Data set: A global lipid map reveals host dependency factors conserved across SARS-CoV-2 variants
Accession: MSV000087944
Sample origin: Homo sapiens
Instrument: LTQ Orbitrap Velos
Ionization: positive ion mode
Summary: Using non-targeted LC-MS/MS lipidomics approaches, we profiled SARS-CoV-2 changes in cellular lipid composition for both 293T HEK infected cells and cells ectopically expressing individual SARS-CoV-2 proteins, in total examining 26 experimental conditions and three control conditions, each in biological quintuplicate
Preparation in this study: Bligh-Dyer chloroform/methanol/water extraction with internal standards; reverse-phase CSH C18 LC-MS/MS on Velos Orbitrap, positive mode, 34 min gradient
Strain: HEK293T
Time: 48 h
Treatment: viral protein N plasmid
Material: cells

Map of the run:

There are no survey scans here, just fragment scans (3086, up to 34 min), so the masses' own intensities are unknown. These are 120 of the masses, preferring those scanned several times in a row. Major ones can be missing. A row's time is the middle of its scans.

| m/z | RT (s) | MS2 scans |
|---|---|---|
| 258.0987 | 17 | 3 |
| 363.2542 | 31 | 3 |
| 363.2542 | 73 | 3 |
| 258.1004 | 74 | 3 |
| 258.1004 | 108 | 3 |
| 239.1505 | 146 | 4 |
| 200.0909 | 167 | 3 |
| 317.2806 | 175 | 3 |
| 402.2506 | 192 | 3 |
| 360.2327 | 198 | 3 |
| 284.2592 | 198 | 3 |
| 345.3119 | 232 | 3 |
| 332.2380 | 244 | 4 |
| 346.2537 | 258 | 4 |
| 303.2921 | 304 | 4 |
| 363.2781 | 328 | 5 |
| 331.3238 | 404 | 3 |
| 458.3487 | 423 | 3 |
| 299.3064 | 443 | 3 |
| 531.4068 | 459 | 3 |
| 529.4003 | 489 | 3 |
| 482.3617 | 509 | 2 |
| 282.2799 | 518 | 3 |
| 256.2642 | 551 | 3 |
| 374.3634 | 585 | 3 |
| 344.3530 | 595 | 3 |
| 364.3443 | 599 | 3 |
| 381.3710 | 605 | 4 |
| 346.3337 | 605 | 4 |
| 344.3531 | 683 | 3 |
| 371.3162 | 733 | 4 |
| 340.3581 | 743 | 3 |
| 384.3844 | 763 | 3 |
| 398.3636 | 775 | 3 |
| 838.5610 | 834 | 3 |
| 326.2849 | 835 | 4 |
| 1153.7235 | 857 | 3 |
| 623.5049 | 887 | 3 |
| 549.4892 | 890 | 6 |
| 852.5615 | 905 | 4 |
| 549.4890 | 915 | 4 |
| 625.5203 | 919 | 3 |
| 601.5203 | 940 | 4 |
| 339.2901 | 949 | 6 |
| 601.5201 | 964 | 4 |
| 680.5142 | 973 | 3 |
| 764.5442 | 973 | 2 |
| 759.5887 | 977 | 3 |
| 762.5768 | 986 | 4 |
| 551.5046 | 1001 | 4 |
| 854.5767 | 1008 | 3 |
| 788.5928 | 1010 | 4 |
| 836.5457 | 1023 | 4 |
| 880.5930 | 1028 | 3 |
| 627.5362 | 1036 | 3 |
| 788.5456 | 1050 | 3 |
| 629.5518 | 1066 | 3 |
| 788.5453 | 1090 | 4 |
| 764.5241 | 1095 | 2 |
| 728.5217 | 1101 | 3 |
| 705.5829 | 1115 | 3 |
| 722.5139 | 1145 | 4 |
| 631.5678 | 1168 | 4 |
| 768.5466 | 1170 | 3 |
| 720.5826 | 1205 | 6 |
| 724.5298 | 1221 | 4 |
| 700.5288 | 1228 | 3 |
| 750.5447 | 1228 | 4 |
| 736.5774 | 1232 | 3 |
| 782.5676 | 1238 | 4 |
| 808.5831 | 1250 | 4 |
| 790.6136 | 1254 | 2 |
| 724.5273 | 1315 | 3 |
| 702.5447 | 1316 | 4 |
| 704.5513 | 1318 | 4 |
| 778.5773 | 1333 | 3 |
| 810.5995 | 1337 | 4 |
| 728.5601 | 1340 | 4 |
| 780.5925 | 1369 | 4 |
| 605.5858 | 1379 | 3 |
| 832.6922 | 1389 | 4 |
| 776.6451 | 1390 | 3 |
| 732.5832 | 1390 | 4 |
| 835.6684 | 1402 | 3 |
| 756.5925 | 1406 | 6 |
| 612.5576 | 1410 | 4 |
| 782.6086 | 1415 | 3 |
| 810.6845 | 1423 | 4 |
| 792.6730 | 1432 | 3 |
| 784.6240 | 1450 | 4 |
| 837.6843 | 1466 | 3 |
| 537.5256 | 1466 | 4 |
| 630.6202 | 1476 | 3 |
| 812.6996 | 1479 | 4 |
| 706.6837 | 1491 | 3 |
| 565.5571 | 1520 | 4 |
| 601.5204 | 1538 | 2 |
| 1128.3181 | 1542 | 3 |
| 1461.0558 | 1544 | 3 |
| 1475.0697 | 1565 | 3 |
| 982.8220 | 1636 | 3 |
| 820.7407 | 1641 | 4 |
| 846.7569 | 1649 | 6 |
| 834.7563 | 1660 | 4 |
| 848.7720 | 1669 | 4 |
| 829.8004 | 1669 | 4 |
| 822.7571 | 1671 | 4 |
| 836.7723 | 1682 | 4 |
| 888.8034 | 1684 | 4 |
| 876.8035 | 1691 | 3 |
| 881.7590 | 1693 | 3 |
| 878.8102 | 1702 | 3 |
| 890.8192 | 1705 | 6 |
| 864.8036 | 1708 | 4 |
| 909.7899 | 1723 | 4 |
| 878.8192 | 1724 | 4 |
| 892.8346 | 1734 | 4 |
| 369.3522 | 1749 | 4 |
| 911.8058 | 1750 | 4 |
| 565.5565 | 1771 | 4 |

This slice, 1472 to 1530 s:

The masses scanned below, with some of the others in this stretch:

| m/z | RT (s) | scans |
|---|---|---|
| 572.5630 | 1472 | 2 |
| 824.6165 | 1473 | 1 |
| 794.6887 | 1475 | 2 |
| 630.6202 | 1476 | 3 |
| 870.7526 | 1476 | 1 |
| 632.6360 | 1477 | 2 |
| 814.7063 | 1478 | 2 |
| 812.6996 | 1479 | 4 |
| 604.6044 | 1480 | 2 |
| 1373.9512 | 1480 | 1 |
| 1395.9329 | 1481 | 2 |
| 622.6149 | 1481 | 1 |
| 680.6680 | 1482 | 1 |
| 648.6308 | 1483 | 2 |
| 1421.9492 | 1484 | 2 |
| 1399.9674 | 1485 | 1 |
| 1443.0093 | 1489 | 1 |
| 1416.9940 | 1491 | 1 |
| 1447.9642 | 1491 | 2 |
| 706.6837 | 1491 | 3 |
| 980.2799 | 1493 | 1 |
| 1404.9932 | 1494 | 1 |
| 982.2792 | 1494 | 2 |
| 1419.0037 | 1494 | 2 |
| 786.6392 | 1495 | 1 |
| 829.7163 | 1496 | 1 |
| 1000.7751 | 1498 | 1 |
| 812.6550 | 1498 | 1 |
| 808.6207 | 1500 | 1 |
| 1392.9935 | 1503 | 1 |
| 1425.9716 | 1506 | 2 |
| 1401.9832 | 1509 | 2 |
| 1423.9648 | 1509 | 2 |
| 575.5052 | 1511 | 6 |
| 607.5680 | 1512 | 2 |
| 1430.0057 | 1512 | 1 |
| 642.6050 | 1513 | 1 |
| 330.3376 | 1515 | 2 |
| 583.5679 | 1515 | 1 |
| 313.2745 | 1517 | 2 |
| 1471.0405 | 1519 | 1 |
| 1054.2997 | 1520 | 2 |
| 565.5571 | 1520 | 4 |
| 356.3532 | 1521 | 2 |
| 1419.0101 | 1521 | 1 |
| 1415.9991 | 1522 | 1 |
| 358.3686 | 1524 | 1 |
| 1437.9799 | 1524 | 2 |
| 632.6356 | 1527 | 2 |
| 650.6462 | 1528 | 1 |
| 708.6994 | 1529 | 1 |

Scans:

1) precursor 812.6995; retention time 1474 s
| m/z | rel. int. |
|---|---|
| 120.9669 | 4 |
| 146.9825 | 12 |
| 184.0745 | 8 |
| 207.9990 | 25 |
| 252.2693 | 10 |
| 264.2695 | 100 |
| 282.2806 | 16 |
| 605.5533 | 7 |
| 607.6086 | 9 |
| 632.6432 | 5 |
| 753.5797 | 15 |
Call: hexosylceramide; HexCer 18:1;O2/24:0; C48H93NO8; [M+H]+. Double-bond positions are not determined.
Peak formulas, by exact mass:
252.2693 C17H34N+
264.2695 C18H34N+
282.2806 C18H36NO+
605.5533 C39H73O4+

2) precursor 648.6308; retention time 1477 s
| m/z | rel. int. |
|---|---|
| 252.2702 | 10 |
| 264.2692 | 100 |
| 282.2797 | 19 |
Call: Fragments are those of a ceramide. Mass fits Cer 18:1;O2/24:1, C42H81NO3, as [M+H]+.
Peak formulas, by exact mass:
252.2702 C17H34N+
264.2692 C18H34N+
282.2797 C18H36NO+

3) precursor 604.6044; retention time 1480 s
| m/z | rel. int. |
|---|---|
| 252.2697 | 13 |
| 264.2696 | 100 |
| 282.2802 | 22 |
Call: Cer 18:1;O2/22:0, C40H79NO3, [M+H-H2O]+; ceramide by its class-specific fragments.
Peak formulas, by exact mass:
252.2697 C17H34N+
264.2696 C18H34N+
282.2802 C18H36NO+

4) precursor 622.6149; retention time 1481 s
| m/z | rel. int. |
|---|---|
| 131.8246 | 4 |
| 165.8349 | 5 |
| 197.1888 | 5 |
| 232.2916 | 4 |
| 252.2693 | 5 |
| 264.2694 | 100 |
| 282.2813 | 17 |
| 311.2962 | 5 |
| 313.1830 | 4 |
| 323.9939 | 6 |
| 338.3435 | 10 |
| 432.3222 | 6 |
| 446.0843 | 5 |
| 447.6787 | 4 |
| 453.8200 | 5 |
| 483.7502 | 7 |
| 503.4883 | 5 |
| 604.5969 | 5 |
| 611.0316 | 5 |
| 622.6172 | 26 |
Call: Elutes with scan 3, and together they fit one molecule, C40H79NO3, as [M+H-H2O]+ there and [M+H]+ here. Cer 18:1;O2/22:0, C40H79NO3, [M+H]+; ceramide by its class-specific fragments. Double-bond positions are not determined.
Peak formulas, by exact mass:
252.2693 C17H34N+
264.2694 C18H34N+
311.2962 C20H39O2+
338.3435 C22H44NO+
622.6172 C40H80NO3+ (precursor)

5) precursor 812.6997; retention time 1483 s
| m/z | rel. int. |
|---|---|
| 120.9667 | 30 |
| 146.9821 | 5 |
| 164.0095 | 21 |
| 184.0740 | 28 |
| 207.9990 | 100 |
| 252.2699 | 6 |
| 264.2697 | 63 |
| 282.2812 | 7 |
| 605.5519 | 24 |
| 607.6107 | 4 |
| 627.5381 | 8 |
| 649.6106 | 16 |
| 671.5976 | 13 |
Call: Level 3: HexCer 18:1;O2/24:0 | C48H93NO8 | [M+H]+.
Peak formulas, by exact mass:
252.2699 C17H34N+
264.2697 C18H34N+
605.5519 C39H73O4+

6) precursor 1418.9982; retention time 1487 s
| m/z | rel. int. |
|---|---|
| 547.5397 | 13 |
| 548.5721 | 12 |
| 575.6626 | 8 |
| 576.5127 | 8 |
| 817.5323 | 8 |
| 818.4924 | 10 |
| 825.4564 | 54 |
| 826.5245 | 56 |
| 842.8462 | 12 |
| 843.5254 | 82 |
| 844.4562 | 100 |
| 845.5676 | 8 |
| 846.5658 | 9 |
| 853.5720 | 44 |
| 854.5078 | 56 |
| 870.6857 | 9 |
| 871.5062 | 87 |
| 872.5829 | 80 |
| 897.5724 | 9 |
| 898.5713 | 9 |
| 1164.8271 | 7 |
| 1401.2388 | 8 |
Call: Tentative composition C77H144NO17P2+. What was isolated is the M+2 isotope of that ion.

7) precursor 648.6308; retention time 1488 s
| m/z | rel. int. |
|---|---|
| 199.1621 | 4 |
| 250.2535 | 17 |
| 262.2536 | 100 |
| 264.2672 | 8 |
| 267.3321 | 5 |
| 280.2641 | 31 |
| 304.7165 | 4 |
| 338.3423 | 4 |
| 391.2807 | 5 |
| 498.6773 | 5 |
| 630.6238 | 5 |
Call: C42H82NO3+; most likely C42H81NO3 as [M+H]+. No structure assigned. Estimated probability 0.97.
Peak formulas, by exact mass:
250.2535 C17H32N+
262.2536 C18H32N+
280.2641 C18H34NO+
338.3423 C22H44NO+

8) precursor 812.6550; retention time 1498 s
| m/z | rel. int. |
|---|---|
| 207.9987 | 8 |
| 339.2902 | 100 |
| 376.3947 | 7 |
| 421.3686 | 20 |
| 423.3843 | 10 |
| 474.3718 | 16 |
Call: C47H91NO7P+; most likely C47H90NO7P as [M+H]+. No structure assigned. Estimated probability 0.99. Likely class: Glycerophospholipids.
Peak formulas, by exact mass:
339.2902 C21H39O3+
376.3947 C26H50N+
421.3686 C27H49O3+
423.3843 C27H51O3+
474.3718 C26H53NO4P+

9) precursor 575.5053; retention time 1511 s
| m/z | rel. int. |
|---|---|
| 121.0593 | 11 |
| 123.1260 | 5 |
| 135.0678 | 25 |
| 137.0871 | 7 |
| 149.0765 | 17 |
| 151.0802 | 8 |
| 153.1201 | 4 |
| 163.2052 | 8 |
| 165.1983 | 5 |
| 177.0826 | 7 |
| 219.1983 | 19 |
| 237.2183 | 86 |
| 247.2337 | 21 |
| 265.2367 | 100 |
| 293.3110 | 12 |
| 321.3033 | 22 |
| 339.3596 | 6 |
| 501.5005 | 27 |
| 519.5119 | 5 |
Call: Tentative composition C37H67O4+. A better scan would help confirm this. Some main peaks are unassigned, so the spectrum may be mixed.

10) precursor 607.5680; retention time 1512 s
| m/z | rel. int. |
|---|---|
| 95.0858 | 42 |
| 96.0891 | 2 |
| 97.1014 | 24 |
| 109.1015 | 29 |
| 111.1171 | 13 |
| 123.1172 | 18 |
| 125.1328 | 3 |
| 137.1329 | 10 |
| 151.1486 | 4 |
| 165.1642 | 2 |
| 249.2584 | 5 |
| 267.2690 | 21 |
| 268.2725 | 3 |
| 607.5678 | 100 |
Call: Composition C39H75O4+; not identified further. Estimated probability 1.00.
Peak formulas, by exact mass:
95.0858 C7H11+
97.1014 C7H13+
109.1015 C8H13+
111.1171 C8H15+
123.1172 C9H15+
125.1328 C9H17+
137.1329 C10H17+
151.1486 C11H19+
165.1642 C12H21+
249.2584 C18H33+
267.2690 C18H35O+
607.5678 C39H75O4+ (precursor)

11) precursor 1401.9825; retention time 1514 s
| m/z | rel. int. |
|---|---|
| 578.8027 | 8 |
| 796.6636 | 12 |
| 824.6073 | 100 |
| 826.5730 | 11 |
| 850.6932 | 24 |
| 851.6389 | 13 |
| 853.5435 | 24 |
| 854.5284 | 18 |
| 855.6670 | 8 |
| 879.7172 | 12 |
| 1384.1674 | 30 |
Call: Tentative composition C77H143O17P2+. This ion alone may not settle the call. Some main peaks are unassigned, so the spectrum may be mixed.

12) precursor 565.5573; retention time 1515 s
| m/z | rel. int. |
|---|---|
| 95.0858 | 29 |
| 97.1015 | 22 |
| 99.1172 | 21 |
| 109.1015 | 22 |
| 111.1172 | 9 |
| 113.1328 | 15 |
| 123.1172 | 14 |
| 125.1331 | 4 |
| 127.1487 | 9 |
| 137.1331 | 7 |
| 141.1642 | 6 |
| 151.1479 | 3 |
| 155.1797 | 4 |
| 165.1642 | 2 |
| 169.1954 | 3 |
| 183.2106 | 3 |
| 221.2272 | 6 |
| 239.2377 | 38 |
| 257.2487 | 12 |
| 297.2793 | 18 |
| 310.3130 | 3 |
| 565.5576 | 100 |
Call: Tentative composition C37H73O3+. This ion alone may not settle the call. Estimated probability 0.64.
Peak formulas, by exact mass:
95.0858 C7H11+
97.1015 C7H13+
99.1172 C7H15+
109.1015 C8H13+
111.1172 C8H15+
113.1328 C8H17+
123.1172 C9H15+
125.1331 C9H17+
127.1487 C9H19+
137.1331 C10H17+
141.1642 C10H21+
151.1479 C11H19+
155.1797 C11H23+
165.1642 C12H21+
169.1954 C12H25+
183.2106 C13H27+
221.2272 C16H29+
239.2377 C16H31O+
257.2487 C16H33O2+
297.2793 C19H37O2+
565.5576 C37H73O3+ (precursor)

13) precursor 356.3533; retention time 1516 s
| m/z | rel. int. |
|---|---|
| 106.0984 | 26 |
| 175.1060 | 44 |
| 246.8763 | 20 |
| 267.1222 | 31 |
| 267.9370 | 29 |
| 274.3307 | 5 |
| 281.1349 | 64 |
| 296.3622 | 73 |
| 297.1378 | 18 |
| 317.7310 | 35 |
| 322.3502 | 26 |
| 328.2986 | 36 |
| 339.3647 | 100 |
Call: Tentative composition C22H46NO2+. Some main peaks are unassigned, so the spectrum may be mixed.

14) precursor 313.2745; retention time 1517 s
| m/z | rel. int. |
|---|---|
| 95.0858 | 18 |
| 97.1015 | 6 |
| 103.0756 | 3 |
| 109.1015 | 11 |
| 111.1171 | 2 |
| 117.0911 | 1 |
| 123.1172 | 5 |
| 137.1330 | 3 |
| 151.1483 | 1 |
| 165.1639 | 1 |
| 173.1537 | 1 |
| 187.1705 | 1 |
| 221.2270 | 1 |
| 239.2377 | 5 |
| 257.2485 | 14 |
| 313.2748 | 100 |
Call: Composition C19H37O3+; not identified further. Estimated probability 1.00.
Peak formulas, by exact mass:
95.0858 C7H11+
97.1015 C7H13+
103.0756 C5H11O2+
109.1015 C8H13+
111.1171 C8H15+
117.0911 C6H13O2+
123.1172 C9H15+
137.1330 C10H17+
151.1483 C11H19+
165.1639 C12H21+
173.1537 C10H21O2+
187.1705 C11H23O2+
221.2270 C16H29+ (loss of C3H8O3)
239.2377 C16H31O+ (loss of C3H6O2)
257.2485 C16H33O2+ (loss of C3H4O)
313.2748 C19H37O3+ (precursor)

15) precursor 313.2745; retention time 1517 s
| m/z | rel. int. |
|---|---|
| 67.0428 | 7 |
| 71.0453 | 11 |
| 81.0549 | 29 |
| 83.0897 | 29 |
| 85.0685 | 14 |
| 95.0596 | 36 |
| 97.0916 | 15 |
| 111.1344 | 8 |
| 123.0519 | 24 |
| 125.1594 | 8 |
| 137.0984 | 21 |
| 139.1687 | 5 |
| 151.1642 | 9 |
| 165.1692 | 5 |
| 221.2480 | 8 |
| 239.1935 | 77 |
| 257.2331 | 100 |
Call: Tentative composition C19H37O3+. A better scan would help confirm this. Some main peaks are unassigned, so the spectrum may be mixed.

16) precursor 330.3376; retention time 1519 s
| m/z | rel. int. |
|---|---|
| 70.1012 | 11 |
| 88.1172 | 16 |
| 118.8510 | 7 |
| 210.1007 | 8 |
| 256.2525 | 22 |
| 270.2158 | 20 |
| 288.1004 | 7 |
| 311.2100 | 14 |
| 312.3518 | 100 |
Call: Tentative composition C20H44NO2+. Some main peaks are unassigned, so the spectrum may be mixed.

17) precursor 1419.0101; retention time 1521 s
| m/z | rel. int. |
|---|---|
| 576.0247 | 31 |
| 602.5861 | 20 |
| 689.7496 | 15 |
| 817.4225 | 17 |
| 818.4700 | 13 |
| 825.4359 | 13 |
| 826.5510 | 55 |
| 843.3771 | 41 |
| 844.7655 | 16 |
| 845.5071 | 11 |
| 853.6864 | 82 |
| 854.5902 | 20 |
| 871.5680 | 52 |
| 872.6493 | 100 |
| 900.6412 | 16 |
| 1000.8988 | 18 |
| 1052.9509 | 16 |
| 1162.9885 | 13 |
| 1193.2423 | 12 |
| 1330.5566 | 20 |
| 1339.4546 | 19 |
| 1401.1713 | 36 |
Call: Tentative composition C77H146NO17P2+. Some main peaks are unassigned, so the spectrum may be mixed.

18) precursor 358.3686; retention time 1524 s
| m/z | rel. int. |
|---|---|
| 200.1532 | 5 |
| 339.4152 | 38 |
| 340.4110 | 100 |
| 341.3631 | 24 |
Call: Tentative composition C22H48NO2+. Some main peaks are unassigned, so the spectrum may be mixed.

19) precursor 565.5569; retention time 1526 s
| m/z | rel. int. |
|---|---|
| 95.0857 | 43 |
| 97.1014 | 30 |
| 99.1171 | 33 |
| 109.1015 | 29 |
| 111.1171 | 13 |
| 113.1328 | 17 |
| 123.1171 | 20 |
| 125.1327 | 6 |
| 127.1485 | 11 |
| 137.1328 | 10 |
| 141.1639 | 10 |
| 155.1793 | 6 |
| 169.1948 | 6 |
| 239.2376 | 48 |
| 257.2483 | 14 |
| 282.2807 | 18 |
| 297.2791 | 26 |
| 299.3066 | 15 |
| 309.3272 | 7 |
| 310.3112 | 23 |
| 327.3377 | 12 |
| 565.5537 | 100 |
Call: Low-mass fragments fit 155.1793 C11H23+, 141.1639 C10H21+, 137.1328 C10H17+, 127.1485 C9H19+, 125.1327 C9H17+, 123.1171 C9H15+, 113.1328 C8H17+, 111.1171 C8H15+, 109.1015 C8H13+, 99.1171 C7H15+, 97.1014 C7H13+, 95.0857 C7H11+. Tentative formulas, best first: C37H73O3+, score 0.44. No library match.

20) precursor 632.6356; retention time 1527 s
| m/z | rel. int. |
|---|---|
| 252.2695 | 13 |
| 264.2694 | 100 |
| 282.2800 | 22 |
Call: Cer 18:1;O2/24:0, C42H83NO3, [M+H-H2O]+; ceramide by its class-specific fragments.
Peak formulas, by exact mass:
252.2695 C17H34N+
264.2694 C18H34N+
282.2800 C18H36NO+

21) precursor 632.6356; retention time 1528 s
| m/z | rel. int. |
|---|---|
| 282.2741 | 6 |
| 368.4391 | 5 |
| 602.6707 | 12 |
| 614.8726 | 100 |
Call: Reads as inorganic or metal-containing ion. Estimated probability 0.80.

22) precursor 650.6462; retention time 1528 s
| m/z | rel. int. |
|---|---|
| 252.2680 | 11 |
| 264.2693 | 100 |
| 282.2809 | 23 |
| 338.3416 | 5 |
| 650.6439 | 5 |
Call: Comes out with scan 20, and together they fit one molecule, C42H83NO3, as [M+H-H2O]+ there and [M+H]+ here. Lipid: Cer 18:1;O2/24:0 (C42H83NO3, [M+H]+).
Peak formulas, by exact mass:
264.2693 C18H34N+
282.2809 C18H36NO+
338.3416 C22H44NO+
650.6439 C42H84NO3+ (precursor)

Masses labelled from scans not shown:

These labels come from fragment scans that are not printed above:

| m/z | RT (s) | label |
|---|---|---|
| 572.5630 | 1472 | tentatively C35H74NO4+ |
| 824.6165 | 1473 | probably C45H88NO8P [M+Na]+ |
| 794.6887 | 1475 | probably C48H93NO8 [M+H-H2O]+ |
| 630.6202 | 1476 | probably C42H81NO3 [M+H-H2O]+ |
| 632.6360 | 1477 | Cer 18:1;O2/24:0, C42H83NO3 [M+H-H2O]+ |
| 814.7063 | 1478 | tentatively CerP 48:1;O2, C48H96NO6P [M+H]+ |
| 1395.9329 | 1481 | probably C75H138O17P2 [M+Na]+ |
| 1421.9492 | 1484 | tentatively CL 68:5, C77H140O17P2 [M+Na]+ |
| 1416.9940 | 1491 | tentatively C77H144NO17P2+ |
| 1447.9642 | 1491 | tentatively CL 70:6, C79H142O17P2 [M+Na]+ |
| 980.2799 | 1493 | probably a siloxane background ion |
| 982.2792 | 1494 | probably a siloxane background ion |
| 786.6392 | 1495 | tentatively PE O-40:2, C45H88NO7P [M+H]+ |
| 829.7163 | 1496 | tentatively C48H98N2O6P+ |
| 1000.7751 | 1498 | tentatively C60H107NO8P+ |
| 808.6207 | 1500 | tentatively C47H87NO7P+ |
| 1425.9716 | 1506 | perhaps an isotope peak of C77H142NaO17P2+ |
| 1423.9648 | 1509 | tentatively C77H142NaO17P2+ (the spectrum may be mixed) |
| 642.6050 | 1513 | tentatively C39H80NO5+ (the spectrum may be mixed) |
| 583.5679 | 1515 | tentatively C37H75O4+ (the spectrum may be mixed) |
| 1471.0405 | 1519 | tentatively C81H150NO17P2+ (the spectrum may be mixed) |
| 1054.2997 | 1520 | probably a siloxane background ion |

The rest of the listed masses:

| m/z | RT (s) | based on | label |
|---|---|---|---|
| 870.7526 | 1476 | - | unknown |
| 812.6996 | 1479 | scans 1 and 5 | HexCer 18:1;O2/24:0, C48H93NO8 [M+H]+ |
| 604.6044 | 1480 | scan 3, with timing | probably [M+H-H2O]+ of the molecule that gives 622.6149 (Cer 18:1;O2/22:0) |
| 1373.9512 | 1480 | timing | probably [M+H]+ of the molecule that gives 1395.9329 (C75H138O17P2) |
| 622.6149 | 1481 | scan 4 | Cer 18:1;O2/22:0, C40H79NO3 [M+H]+ |
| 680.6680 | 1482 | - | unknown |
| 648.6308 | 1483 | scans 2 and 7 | Cer 18:1;O2/24:1, C42H81NO3 [M+H]+ |
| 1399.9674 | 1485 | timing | probably [M+H]+ of the molecule that gives 1421.9492 (tentatively CL 68:5) |
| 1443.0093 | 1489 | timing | probably [M+NH4]+ of the molecule that gives 1447.9642 (tentatively CL 70:6) |
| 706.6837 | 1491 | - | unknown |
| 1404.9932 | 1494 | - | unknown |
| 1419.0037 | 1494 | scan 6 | perhaps an isotope peak of C77H144NO17P2+ |
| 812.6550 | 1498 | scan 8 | probably C47H90NO7P [M+H]+ |
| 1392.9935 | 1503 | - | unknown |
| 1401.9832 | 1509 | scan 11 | tentatively C77H143O17P2+ (the spectrum may be mixed) |
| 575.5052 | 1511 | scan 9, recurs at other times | tentatively C37H67O4+ (the spectrum may be mixed) (perhaps background, or a peak's tail) |
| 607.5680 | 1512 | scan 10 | C39H75O4+ |
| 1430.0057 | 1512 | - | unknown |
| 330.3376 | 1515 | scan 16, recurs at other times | tentatively C20H44NO2+ (the spectrum may be mixed) (perhaps background, or a peak's tail) |
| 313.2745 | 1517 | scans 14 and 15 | C19H37O3+ |
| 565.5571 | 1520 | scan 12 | tentatively C37H73O3+ |
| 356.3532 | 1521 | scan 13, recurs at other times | tentatively C22H46NO2+ (the spectrum may be mixed) (perhaps background, or a peak's tail) |
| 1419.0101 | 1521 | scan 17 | tentatively C77H146NO17P2+ (the spectrum may be mixed) |
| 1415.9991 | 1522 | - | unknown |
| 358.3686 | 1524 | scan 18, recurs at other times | tentatively C22H48NO2+ (the spectrum may be mixed) (perhaps background, or a peak's tail) |
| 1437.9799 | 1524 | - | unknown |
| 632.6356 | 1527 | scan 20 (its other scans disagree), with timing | probably [M+H-H2O]+ of the molecule that gives 650.6462 (Cer 18:1;O2/24:0) |
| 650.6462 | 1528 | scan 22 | Cer 18:1;O2/24:0, C42H83NO3 [M+H]+ |
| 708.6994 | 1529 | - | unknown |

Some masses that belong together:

- At 1481 s, 2 masses probably come from one molecule, C75H138O17P2: 1395.9329 [M+Na]+ and 1373.9512 [M+H]+.
- At 1481 s, 2 masses probably come from one molecule, Cer 18:1;O2/22:0 (C40H79NO3): 622.6149 [M+H]+ and 604.6044 [M+H-H2O]+.
- At 1484 s, 2 masses probably come from one molecule, tentatively CL 68:5 (C77H140O17P2): 1421.9492 [M+Na]+ and 1399.9674 [M+H]+.
- At 1491 s, 2 masses probably come from one molecule, tentatively CL 70:6 (C79H142O17P2): 1447.9642 [M+Na]+ and 1443.0093 [M+NH4]+.
- At 1528 s, 2 masses probably come from one molecule, Cer 18:1;O2/24:0 (C42H83NO3): 650.6462 [M+H]+ and 632.6356 [M+H-H2O]+.